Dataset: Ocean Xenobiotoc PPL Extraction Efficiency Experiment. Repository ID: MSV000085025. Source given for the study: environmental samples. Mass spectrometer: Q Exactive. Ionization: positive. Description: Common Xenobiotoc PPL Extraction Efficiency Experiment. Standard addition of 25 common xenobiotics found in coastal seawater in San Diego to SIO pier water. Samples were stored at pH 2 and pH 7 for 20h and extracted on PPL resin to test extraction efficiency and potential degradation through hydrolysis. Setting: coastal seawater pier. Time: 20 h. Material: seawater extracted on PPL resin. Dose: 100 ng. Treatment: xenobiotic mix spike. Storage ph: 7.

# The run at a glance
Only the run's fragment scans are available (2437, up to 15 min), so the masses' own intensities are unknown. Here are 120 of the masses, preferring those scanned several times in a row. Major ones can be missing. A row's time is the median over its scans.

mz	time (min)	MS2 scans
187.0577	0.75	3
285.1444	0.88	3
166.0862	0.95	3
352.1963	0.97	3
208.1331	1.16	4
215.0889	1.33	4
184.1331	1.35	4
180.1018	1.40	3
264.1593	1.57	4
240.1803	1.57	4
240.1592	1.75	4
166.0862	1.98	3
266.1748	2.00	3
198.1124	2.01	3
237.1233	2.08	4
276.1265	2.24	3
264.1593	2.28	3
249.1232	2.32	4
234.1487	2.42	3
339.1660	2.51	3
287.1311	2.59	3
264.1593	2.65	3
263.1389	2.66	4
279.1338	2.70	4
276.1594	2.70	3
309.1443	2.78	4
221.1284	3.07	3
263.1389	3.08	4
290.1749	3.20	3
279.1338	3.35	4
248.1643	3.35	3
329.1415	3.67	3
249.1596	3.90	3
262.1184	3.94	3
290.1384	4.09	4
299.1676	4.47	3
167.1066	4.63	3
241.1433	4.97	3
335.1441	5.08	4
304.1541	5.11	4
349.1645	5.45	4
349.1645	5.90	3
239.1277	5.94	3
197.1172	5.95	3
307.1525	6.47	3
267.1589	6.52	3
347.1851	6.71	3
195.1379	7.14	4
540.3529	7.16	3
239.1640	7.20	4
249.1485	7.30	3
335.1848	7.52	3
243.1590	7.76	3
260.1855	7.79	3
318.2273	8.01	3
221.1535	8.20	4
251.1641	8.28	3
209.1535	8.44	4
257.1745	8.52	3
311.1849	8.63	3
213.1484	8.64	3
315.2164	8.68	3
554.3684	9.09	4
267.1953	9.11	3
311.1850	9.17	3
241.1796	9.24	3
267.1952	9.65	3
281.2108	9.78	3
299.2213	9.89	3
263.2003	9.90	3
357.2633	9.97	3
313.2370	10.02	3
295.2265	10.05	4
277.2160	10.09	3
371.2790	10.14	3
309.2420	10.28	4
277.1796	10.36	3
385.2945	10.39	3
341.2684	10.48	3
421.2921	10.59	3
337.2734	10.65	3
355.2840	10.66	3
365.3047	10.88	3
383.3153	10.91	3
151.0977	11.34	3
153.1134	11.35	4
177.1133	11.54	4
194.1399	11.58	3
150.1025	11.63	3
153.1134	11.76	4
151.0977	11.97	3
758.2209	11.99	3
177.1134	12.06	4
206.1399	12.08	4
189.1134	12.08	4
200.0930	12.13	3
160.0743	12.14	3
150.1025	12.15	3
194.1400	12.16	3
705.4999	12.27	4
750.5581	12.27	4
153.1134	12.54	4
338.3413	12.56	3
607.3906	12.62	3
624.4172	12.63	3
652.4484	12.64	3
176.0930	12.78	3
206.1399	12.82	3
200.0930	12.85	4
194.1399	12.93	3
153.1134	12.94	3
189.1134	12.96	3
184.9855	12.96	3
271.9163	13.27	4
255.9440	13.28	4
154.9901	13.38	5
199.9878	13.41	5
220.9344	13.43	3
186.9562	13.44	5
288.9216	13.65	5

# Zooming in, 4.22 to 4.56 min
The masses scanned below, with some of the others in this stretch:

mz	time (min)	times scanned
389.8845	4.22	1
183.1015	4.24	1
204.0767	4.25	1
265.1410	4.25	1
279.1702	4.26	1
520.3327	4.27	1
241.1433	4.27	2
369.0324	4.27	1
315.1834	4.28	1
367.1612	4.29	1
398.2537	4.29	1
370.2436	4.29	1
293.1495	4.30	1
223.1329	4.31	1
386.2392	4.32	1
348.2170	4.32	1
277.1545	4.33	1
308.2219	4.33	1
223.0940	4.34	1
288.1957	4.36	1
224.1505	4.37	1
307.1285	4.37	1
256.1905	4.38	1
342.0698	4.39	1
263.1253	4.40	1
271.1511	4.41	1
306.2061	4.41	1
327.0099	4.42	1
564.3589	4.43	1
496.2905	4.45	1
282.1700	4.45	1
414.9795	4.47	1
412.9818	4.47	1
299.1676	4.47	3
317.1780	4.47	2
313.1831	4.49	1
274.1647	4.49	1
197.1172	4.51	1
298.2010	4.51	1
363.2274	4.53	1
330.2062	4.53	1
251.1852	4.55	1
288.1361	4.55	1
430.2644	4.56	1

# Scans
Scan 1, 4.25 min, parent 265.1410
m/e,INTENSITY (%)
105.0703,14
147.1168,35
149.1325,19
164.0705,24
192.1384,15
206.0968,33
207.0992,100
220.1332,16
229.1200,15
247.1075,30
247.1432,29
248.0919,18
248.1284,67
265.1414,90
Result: Ion formula probably C13H22NaO4+. This ion alone may not settle the call.
Peak formulas, by exact mass:
- 265.1414 C13H22NaO4+ precursor
- 207.0992 C10H16NaO3+
- 149.1325 C11H17+
- 147.1168 C11H15+
- 105.0703 C8H9+

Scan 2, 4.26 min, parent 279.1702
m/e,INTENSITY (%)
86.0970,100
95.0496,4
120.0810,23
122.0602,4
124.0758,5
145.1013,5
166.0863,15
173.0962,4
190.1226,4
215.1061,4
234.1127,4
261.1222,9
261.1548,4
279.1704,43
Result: Tentatively H-Leu-Phe-OH, CC(C)CC(N)C(=O)NC(Cc1ccccc1)C(=O)O or a related isomer (C15H22N2O3, [M+H]+). Class: Carboxylic acids and derivatives.
Possible structures for C15H22N2O3 [M+H]+ (probability):
- 26% H-Leu-Phe-OH, CC(C)CC(N)C(=O)NC(Cc1ccccc1)C(=O)O
- 7% H-Ile-Phe, CCC(C)C(N)C(=O)NC(Cc1ccccc1)C(=O)O
- 67% other
Peak formulas, by exact mass:
- 279.1704 C15H23N2O3+ precursor
- 173.0962 C12H13O+
- 166.0863 C9H12NO2+
- 145.1013 C11H13+
- 124.0758 C7H10NO+
- 122.0602 C7H8NO+
- 120.0810 C8H10N+
- 86.0970 C5H12N+

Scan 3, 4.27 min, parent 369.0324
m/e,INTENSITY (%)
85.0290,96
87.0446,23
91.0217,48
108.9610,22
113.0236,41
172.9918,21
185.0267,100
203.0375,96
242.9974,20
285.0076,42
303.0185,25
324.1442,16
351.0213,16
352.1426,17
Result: Ion formula probably C14H19Cl2O5S+.
Peak formulas, by exact mass:
- 303.0185 C13H13Cl2O4+
- 285.0076 C13H11Cl2O3+
- 242.9974 C11H9Cl2O2+
- 203.0375 C8H11O4S+
- 185.0267 C8H9O3S+
- 172.9918 C8H7Cl2+
- 113.0236 C5H5O3+
- 108.9610 C3H3Cl2+
- 91.0217 C3H7OS+
- 87.0446 C4H7O2+
- 85.0290 C4H5O2+

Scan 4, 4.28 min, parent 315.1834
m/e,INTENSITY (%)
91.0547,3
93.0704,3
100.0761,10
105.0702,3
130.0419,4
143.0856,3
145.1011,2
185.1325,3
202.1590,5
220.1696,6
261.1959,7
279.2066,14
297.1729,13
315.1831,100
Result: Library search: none. Candidate ion formulas, none certain: C16H28ClN2O2+, score 0.12. Mass differences fit H2O to 297.1729, HCl to 279.2066. Small ions: 145.1011 C11H13+, 143.0856 C11H11+, 105.0702 C8H9+, 100.0761 C5H10NO+, 93.0704 C7H9+, 91.0547 C7H7+. Commonly read as 91.0547 (benzyl or tropylium), though other structures fit.

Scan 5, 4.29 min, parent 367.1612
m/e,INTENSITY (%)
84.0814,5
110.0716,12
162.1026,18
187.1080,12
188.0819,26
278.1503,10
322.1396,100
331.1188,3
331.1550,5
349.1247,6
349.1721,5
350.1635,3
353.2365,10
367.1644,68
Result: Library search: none. Candidate ion formulas, none certain: C16H23N4O6+, score 0.31. Mass differences fit CH3NO to 322.1396. Small ions: 162.1026 C9H12N3+, 110.0716 C5H8N3+, 84.0814 C5H10N+.

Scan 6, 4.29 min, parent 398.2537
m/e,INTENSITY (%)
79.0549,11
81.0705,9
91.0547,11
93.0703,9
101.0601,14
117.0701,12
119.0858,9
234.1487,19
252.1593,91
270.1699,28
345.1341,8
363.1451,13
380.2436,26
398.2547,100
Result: Ion formula probably C21H36NO6+.
Peak formulas, by exact mass:
- 398.2547 C21H36NO6+ precursor
- 380.2436 C21H34NO5+
- 270.1699 C14H24NO4+
- 252.1593 C14H22NO3+
- 234.1487 C14H20NO2+
- 119.0858 C9H11+
- 117.0701 C9H9+
- 101.0601 C5H9O2+
- 93.0703 C7H9+
- 91.0547 C7H7+
- 81.0705 C6H9+
- 79.0549 C6H7+

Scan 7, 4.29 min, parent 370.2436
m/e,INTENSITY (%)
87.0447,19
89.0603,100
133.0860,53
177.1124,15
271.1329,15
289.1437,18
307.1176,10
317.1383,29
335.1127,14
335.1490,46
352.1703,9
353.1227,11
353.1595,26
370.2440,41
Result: C16H36NO8+; most likely C16H32O8 as [M+NH4]+. No structure assigned.
Peak formulas, by exact mass:
- 370.2440 C16H36NO8+ precursor
- 177.1124 C8H17O4+
- 89.0603 C4H9O2+
- 87.0447 C4H7O2+

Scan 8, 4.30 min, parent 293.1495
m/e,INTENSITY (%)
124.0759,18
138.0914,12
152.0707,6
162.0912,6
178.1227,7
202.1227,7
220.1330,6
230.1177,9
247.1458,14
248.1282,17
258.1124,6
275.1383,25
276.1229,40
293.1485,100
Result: C15H21N2O4+; most likely C15H20N2O4 as [M+H]+. No structure assigned.
Possible structures for C15H20N2O4 [M+H]+ (probability):
- 17% Bripiodionen, CC(C)C1OC(=C2C(=O)C(CC(N)=O)N=C2O)C=CC1C
- 9% Epiderstatin, CC1CC(C)C(O)=NC1=CC(=O)CC1CC(=O)N=C(O)C1
- 74% other
Peak formulas, by exact mass:
- 293.1485 C15H21N2O4+ precursor
- 276.1229 C15H18NO4+
- 258.1124 C15H16NO3+
- 248.1282 C14H18NO3+
- 230.1177 C14H16NO2+
- 220.1330 C13H18NO2+
- 202.1227 C13H16NO+
- 178.1227 C11H16NO+
- 162.0912 C10H12NO+
- 152.0707 C8H10NO2+
- 138.0914 C8H12NO+
- 124.0759 C7H10NO+

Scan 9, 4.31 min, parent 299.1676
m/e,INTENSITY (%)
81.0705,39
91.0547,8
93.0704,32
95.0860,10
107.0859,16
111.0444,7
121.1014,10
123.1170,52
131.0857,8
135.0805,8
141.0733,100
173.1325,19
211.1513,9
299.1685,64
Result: Ion formula probably C16H27O3S+. This scan alone may not settle the call.
Peak formulas, by exact mass:
- 299.1685 C16H27O3S+ precursor
- 211.1513 C13H23S+
- 173.1325 C13H17+
- 141.0733 C8H13S+
- 135.0805 C9H11O+
- 131.0857 C10H11+
- 123.1170 C9H15+
- 111.0444 C6H7O2+
- 107.0859 C8H11+
- 95.0860 C7H11+
- 93.0704 C7H9+
- 91.0547 C7H7+
- 81.0705 C6H9+

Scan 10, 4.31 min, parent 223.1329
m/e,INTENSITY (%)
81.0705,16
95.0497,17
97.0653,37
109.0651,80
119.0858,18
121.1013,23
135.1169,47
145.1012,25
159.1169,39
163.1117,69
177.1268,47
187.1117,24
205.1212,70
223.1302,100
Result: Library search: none. No formula scored well. Mass differences fit 2 H2O to 187.1117, CH2O2 to 177.1268, C2H4O2 to 163.1117, CH2O2 + H2O to 159.1169. Small ions: 163.1117 C11H15O+, 159.1169 C12H15+, 145.1012 C11H13+, 135.1169 C10H15+, 119.0858 C9H11+, 109.0651 C7H9O+, 97.0653 C6H9O+, 95.0497 C6H7O+, 81.0705 C6H9+.

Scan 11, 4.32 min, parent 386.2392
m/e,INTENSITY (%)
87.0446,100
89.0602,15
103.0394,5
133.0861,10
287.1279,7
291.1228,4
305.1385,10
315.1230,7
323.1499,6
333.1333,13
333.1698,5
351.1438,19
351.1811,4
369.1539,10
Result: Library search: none. No formula scored well. Small ions: 89.0602 C4H9O2+, 87.0446 C4H7O2+.

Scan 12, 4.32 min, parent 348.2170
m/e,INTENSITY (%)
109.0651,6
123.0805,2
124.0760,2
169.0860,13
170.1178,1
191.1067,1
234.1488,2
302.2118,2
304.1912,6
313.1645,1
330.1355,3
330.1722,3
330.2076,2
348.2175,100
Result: C20H30NO4+; most likely C20H29NO4 as [M+H]+. No structure assigned.
Peak formulas, by exact mass:
- 348.2175 C20H30NO4+ precursor
- 330.2076 C20H28NO3+
- 304.1912 C18H26NO3+
- 302.2118 C19H28NO2+
- 234.1488 C14H20NO2+
- 191.1067 C12H15O2+
- 170.1178 C9H16NO2+
- 169.0860 C9H13O3+
- 124.0760 C7H10NO+
- 123.0805 C8H11O+
- 109.0651 C7H9O+

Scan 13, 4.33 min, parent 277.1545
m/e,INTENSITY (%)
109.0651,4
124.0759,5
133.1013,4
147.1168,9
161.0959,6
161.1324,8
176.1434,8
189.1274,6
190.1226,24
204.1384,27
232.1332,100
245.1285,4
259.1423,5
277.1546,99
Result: C15H21N2O3+; most likely C15H20N2O3 as [M+H]+. No structure assigned.
Peak formulas, by exact mass:
- 277.1546 C15H21N2O3+ precursor
- 245.1285 C14H17N2O2+
- 232.1332 C14H18NO2+
- 204.1384 C13H18NO+
- 190.1226 C12H16NO+
- 189.1274 C13H17O+
- 176.1434 C12H18N+
- 161.1324 C12H17+
- 161.0959 C11H13O+
- 147.1168 C11H15+
- 124.0759 C7H10NO+
- 109.0651 C7H9O+

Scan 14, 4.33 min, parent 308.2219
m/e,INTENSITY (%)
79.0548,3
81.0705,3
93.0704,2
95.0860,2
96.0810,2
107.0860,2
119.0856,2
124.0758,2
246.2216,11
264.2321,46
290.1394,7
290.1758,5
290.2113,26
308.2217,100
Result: Ion formula probably C18H30NO3+.
Peak formulas, by exact mass:
- 308.2217 C18H30NO3+ precursor
- 290.2113 C18H28NO2+
- 264.2321 C17H30NO+
- 246.2216 C17H28N+
- 124.0758 C7H10NO+
- 119.0856 C9H11+
- 107.0860 C8H11+
- 96.0810 C6H10N+
- 95.0860 C7H11+
- 93.0704 C7H9+
- 81.0705 C6H9+
- 79.0548 C6H7+

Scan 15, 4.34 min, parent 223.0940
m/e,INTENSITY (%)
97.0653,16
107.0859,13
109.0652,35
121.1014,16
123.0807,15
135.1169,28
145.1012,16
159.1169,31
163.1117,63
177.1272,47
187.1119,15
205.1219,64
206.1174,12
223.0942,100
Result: C10H16NaO4+; most likely C10H16O4 as [M+Na]+. No structure assigned.

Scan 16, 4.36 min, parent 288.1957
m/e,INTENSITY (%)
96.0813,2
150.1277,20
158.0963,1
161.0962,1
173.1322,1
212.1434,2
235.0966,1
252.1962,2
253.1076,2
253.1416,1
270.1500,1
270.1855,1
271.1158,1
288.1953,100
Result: The ion is C18H26NO2+.
Peak formulas, by exact mass:
- 288.1953 C18H26NO2+ precursor
- 270.1855 C18H24NO+
- 212.1434 C15H18N+
- 173.1322 C13H17+
- 161.0962 C11H13O+
- 158.0963 C11H12N+
- 150.1277 C10H16N+
- 96.0813 C6H10N+

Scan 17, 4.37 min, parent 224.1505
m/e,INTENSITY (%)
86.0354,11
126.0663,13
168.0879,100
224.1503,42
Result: C10H18N5O+; most likely C10H17N5O as [M+H]+. No structure assigned. Class: Triazines.
Possible structures for C10H17N5O [M+H]+ (probability):
- 49% CC(C)(C)Nc1nc(NC2CC2)nc(=O)[nH]1
- 4% C=CCOc1nc(N)nc(NC(C)(C)C)n1 (in silico)
- 47% other
Peak formulas, by exact mass:
- 224.1503 C10H18N5O+ precursor
- 168.0879 C6H10N5O+
- 126.0663 C5H8N3O+

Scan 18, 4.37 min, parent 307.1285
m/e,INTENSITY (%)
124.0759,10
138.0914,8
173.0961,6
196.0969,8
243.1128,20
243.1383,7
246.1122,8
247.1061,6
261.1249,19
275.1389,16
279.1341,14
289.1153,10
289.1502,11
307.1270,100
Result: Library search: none. No formula scored well. Mass differences fit CO to 279.1341, CH2O2 + H2O to 243.1128. Small ions: 138.0914 C8H12NO+, 124.0759 C7H10NO+.

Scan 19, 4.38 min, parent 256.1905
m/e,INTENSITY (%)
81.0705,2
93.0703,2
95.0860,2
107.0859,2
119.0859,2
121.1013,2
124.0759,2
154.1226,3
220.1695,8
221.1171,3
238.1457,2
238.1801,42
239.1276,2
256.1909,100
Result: C14H26NO3+; most likely C14H25NO3 as [M+H]+. No structure assigned.
Peak formulas, by exact mass:
- 256.1909 C14H26NO3+ precursor
- 238.1801 C14H24NO2+
- 220.1695 C14H22NO+
- 154.1226 C9H16NO+
- 124.0759 C7H10NO+
- 107.0859 C8H11+
- 95.0860 C7H11+
- 93.0703 C7H9+
- 81.0705 C6H9+

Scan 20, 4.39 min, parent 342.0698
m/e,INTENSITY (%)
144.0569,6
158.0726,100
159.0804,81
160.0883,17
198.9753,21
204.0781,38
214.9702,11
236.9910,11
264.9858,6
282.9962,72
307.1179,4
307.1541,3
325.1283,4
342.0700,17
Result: Ion formula probably C15H21BrNO3+.
Peak formulas, by exact mass:
- 342.0700 C15H21BrNO3+ precursor
- 282.9962 C12H12BrO3+
- 264.9858 C12H10BrO2+
- 236.9910 C11H10BrO+
- 214.9702 C8H8BrO2+
- 204.0781 C12H12O3+•
- 198.9753 C8H8BrO+
- 160.0883 C11H12O+•
- 159.0804 C11H11O+
- 158.0726 C11H10O+•

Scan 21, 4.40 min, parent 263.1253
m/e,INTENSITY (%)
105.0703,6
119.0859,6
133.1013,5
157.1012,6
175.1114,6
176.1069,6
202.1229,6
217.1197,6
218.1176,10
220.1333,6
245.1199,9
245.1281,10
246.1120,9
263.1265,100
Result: Ion formula probably C13H20NaO4+.
Peak formulas, by exact mass:
- 263.1265 C13H20NaO4+ precursor
- 217.1197 C12H18NaO2+
- 175.1114 C12H15O+
- 157.1012 C12H13+
- 119.0859 C9H11+
- 105.0703 C8H9+

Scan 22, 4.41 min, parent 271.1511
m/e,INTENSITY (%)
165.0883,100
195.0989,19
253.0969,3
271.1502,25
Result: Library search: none. No formula scored well.

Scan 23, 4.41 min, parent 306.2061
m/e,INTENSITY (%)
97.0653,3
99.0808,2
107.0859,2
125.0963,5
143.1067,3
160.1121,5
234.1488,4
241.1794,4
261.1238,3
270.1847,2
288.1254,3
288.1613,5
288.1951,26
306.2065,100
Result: The ion is C18H28NO3+.

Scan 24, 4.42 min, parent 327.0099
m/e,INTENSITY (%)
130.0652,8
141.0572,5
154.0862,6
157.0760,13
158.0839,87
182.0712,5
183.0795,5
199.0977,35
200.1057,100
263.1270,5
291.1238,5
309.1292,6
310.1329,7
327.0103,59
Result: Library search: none. No formula scored well.

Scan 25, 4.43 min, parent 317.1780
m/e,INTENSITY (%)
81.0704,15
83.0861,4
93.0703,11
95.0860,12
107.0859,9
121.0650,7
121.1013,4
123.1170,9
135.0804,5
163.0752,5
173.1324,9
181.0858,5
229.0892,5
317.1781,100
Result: Ion formula probably C16H29O4S+. This ion alone may not settle the call.
Peak formulas, by exact mass:
- 317.1781 C16H29O4S+ precursor
- 229.0892 C11H17O3S+
- 181.0858 C10H13O3+
- 173.1324 C13H17+
- 163.0752 C10H11O2+
- 135.0804 C9H11O+
- 123.1170 C9H15+
- 121.0650 C8H9O+
- 107.0859 C8H11+
- 95.0860 C7H11+
- 93.0703 C7H9+
- 83.0861 C6H11+
- 81.0704 C6H9+

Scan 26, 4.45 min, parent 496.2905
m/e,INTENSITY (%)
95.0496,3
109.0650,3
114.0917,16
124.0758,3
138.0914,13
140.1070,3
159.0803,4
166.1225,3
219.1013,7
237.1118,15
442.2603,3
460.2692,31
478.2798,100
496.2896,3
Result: The ion is C26H42NO8+.
Peak formulas, by exact mass:
- 496.2896 C26H42NO8+ precursor
- 478.2798 C26H40NO7+
- 460.2692 C26H38NO6+
- 237.1118 C13H17O4+
- 219.1013 C13H15O3+
- 159.0803 C11H11O+
- 138.0914 C8H12NO+
- 114.0917 C6H12NO+

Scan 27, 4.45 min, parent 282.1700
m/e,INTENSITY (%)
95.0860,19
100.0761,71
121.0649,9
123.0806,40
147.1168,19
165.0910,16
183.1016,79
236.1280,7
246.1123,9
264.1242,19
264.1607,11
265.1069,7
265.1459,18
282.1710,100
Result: The ion is C15H24NO4+.
Peak formulas, by exact mass:
- 282.1710 C15H24NO4+ precursor
- 264.1607 C15H22NO3+
- 236.1280 C13H18NO3+
- 183.1016 C10H15O3+
- 165.0910 C10H13O2+
- 147.1168 C11H15+
- 123.0806 C8H11O+
- 121.0649 C8H9O+
- 100.0761 C5H10NO+
- 95.0860 C7H11+

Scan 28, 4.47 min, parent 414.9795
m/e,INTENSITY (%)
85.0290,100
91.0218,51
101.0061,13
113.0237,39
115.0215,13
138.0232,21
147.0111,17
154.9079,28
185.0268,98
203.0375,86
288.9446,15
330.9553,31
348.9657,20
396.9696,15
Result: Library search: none. No formula scored well. Mass differences fit H2O to 396.9696. Small ions: 113.0237 C5H5O3+, 85.0290 C4H5O2+.

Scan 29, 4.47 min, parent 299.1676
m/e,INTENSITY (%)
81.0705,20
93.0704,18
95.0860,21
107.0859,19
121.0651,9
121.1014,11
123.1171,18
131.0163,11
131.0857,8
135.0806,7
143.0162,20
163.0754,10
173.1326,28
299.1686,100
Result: Ion formula probably C16H27O3S+.
Peak formulas, by exact mass:
- 299.1686 C16H27O3S+ precursor
- 173.1326 C13H17+
- 163.0754 C10H11O2+
- 143.0162 C6H7O2S+
- 135.0806 C9H11O+
- 131.0857 C10H11+
- 131.0163 C5H7O2S+
- 123.1171 C9H15+
- 121.0651 C8H9O+
- 107.0859 C8H11+
- 95.0860 C7H11+
- 93.0704 C7H9+
- 81.0705 C6H9+

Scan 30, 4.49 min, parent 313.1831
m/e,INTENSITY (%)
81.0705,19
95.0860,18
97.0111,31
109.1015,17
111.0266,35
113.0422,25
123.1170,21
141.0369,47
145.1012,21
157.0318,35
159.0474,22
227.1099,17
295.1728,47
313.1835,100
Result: Ion formula probably C17H29O3S+.
Peak formulas, by exact mass:
- 313.1835 C17H29O3S+ precursor
- 295.1728 C17H27O2S+
- 227.1099 C12H19O2S+
- 159.0474 C7H11O2S+
- 157.0318 C7H9O2S+
- 145.1012 C11H13+
- 141.0369 C7H9OS+
- 123.1170 C9H15+
- 113.0422 C6H9S+
- 111.0266 C6H7S+
- 109.1015 C8H13+
- 97.0111 C5H5S+
- 95.0860 C7H11+
- 81.0705 C6H9+

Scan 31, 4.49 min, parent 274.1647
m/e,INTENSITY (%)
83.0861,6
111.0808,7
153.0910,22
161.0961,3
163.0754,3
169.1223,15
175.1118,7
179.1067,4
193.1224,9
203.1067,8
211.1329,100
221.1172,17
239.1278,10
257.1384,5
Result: The ion is C13H24NO5+.
Peak formulas, by exact mass:
- 257.1384 C13H21O5+
- 239.1278 C13H19O4+
- 221.1172 C13H17O3+
- 211.1329 C12H19O3+
- 203.1067 C13H15O2+
- 193.1224 C12H17O2+
- 179.1067 C11H15O2+
- 175.1118 C12H15O+
- 169.1223 C10H17O2+
- 153.0910 C9H13O2+
- 111.0808 C7H11O+
- 83.0861 C6H11+

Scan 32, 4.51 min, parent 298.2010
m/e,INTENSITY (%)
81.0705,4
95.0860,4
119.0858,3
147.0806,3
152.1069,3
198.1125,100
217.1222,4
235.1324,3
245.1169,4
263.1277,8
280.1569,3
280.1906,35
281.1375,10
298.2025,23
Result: C16H28NO4+; most likely C16H27NO4 as [M+H]+. No structure assigned.
Peak formulas, by exact mass:
- 298.2025 C16H28NO4+ precursor
- 280.1906 C16H26NO3+
- 217.1222 C14H17O2+
- 198.1125 C10H16NO3+
- 81.0705 C6H9+

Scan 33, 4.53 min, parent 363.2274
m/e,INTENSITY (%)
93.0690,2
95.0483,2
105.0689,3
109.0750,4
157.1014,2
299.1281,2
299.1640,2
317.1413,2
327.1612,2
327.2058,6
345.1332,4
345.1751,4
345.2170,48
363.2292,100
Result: The ion is C20H31N2O4+. This ion alone may not settle the call.
Peak formulas, by exact mass:
- 363.2292 C20H31N2O4+ precursor
- 345.2170 C20H29N2O3+
- 299.1640 C19H23O3+
- 157.1014 C12H13+
- 95.0483 C6H7O+
- 93.0690 C7H9+

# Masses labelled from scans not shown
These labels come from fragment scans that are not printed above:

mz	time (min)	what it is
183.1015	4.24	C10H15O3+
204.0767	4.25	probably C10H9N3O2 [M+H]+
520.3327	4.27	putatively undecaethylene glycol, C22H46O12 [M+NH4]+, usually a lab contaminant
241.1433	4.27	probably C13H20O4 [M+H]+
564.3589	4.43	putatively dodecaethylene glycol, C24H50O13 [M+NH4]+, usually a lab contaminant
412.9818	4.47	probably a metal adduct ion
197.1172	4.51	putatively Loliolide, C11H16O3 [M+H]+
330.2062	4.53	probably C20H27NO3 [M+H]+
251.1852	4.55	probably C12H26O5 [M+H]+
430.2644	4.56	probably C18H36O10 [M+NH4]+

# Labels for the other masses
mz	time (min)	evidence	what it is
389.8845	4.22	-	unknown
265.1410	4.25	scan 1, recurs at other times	tentatively C13H22NaO4+ (perhaps background, or a peak's tail)
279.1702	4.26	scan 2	tentatively H-Leu-Phe-OH or an isomer, C15H22N2O3 [M+H]+
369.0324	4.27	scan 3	tentatively C14H19Cl2O5S+
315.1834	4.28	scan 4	unknown
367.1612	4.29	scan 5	unknown
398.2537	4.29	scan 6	tentatively C21H36NO6+
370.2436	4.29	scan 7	probably C16H32O8 [M+NH4]+
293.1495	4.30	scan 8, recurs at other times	probably C15H20N2O4 [M+H]+ (perhaps background, or a peak's tail)
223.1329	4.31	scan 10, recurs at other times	unknown (perhaps background, or a peak's tail)
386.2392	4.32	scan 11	unknown
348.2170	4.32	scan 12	probably C20H29NO4 [M+H]+
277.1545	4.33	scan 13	probably C15H20N2O3 [M+H]+
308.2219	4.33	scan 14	tentatively C18H30NO3+
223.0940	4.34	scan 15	probably C10H16O4 [M+Na]+
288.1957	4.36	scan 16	C18H26NO2+
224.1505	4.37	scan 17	probably C10H17N5O [M+H]+
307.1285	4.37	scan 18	unknown
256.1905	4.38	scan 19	probably C14H25NO3 [M+H]+
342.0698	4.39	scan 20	tentatively C15H21BrNO3+
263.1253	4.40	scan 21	tentatively C13H20NaO4+
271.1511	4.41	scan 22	unknown
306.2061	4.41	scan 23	probably C18H28NO3+
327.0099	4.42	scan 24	unknown
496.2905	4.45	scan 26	C26H42NO8+
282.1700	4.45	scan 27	C15H24NO4+
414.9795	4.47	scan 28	unknown
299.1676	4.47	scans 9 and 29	tentatively C16H27O3S+
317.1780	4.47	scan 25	tentatively C16H29O4S+
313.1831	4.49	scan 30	tentatively C17H29O3S+
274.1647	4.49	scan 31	C13H24NO5+
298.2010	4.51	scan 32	probably C16H27NO4 [M+H]+
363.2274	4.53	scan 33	probably C20H31N2O4+
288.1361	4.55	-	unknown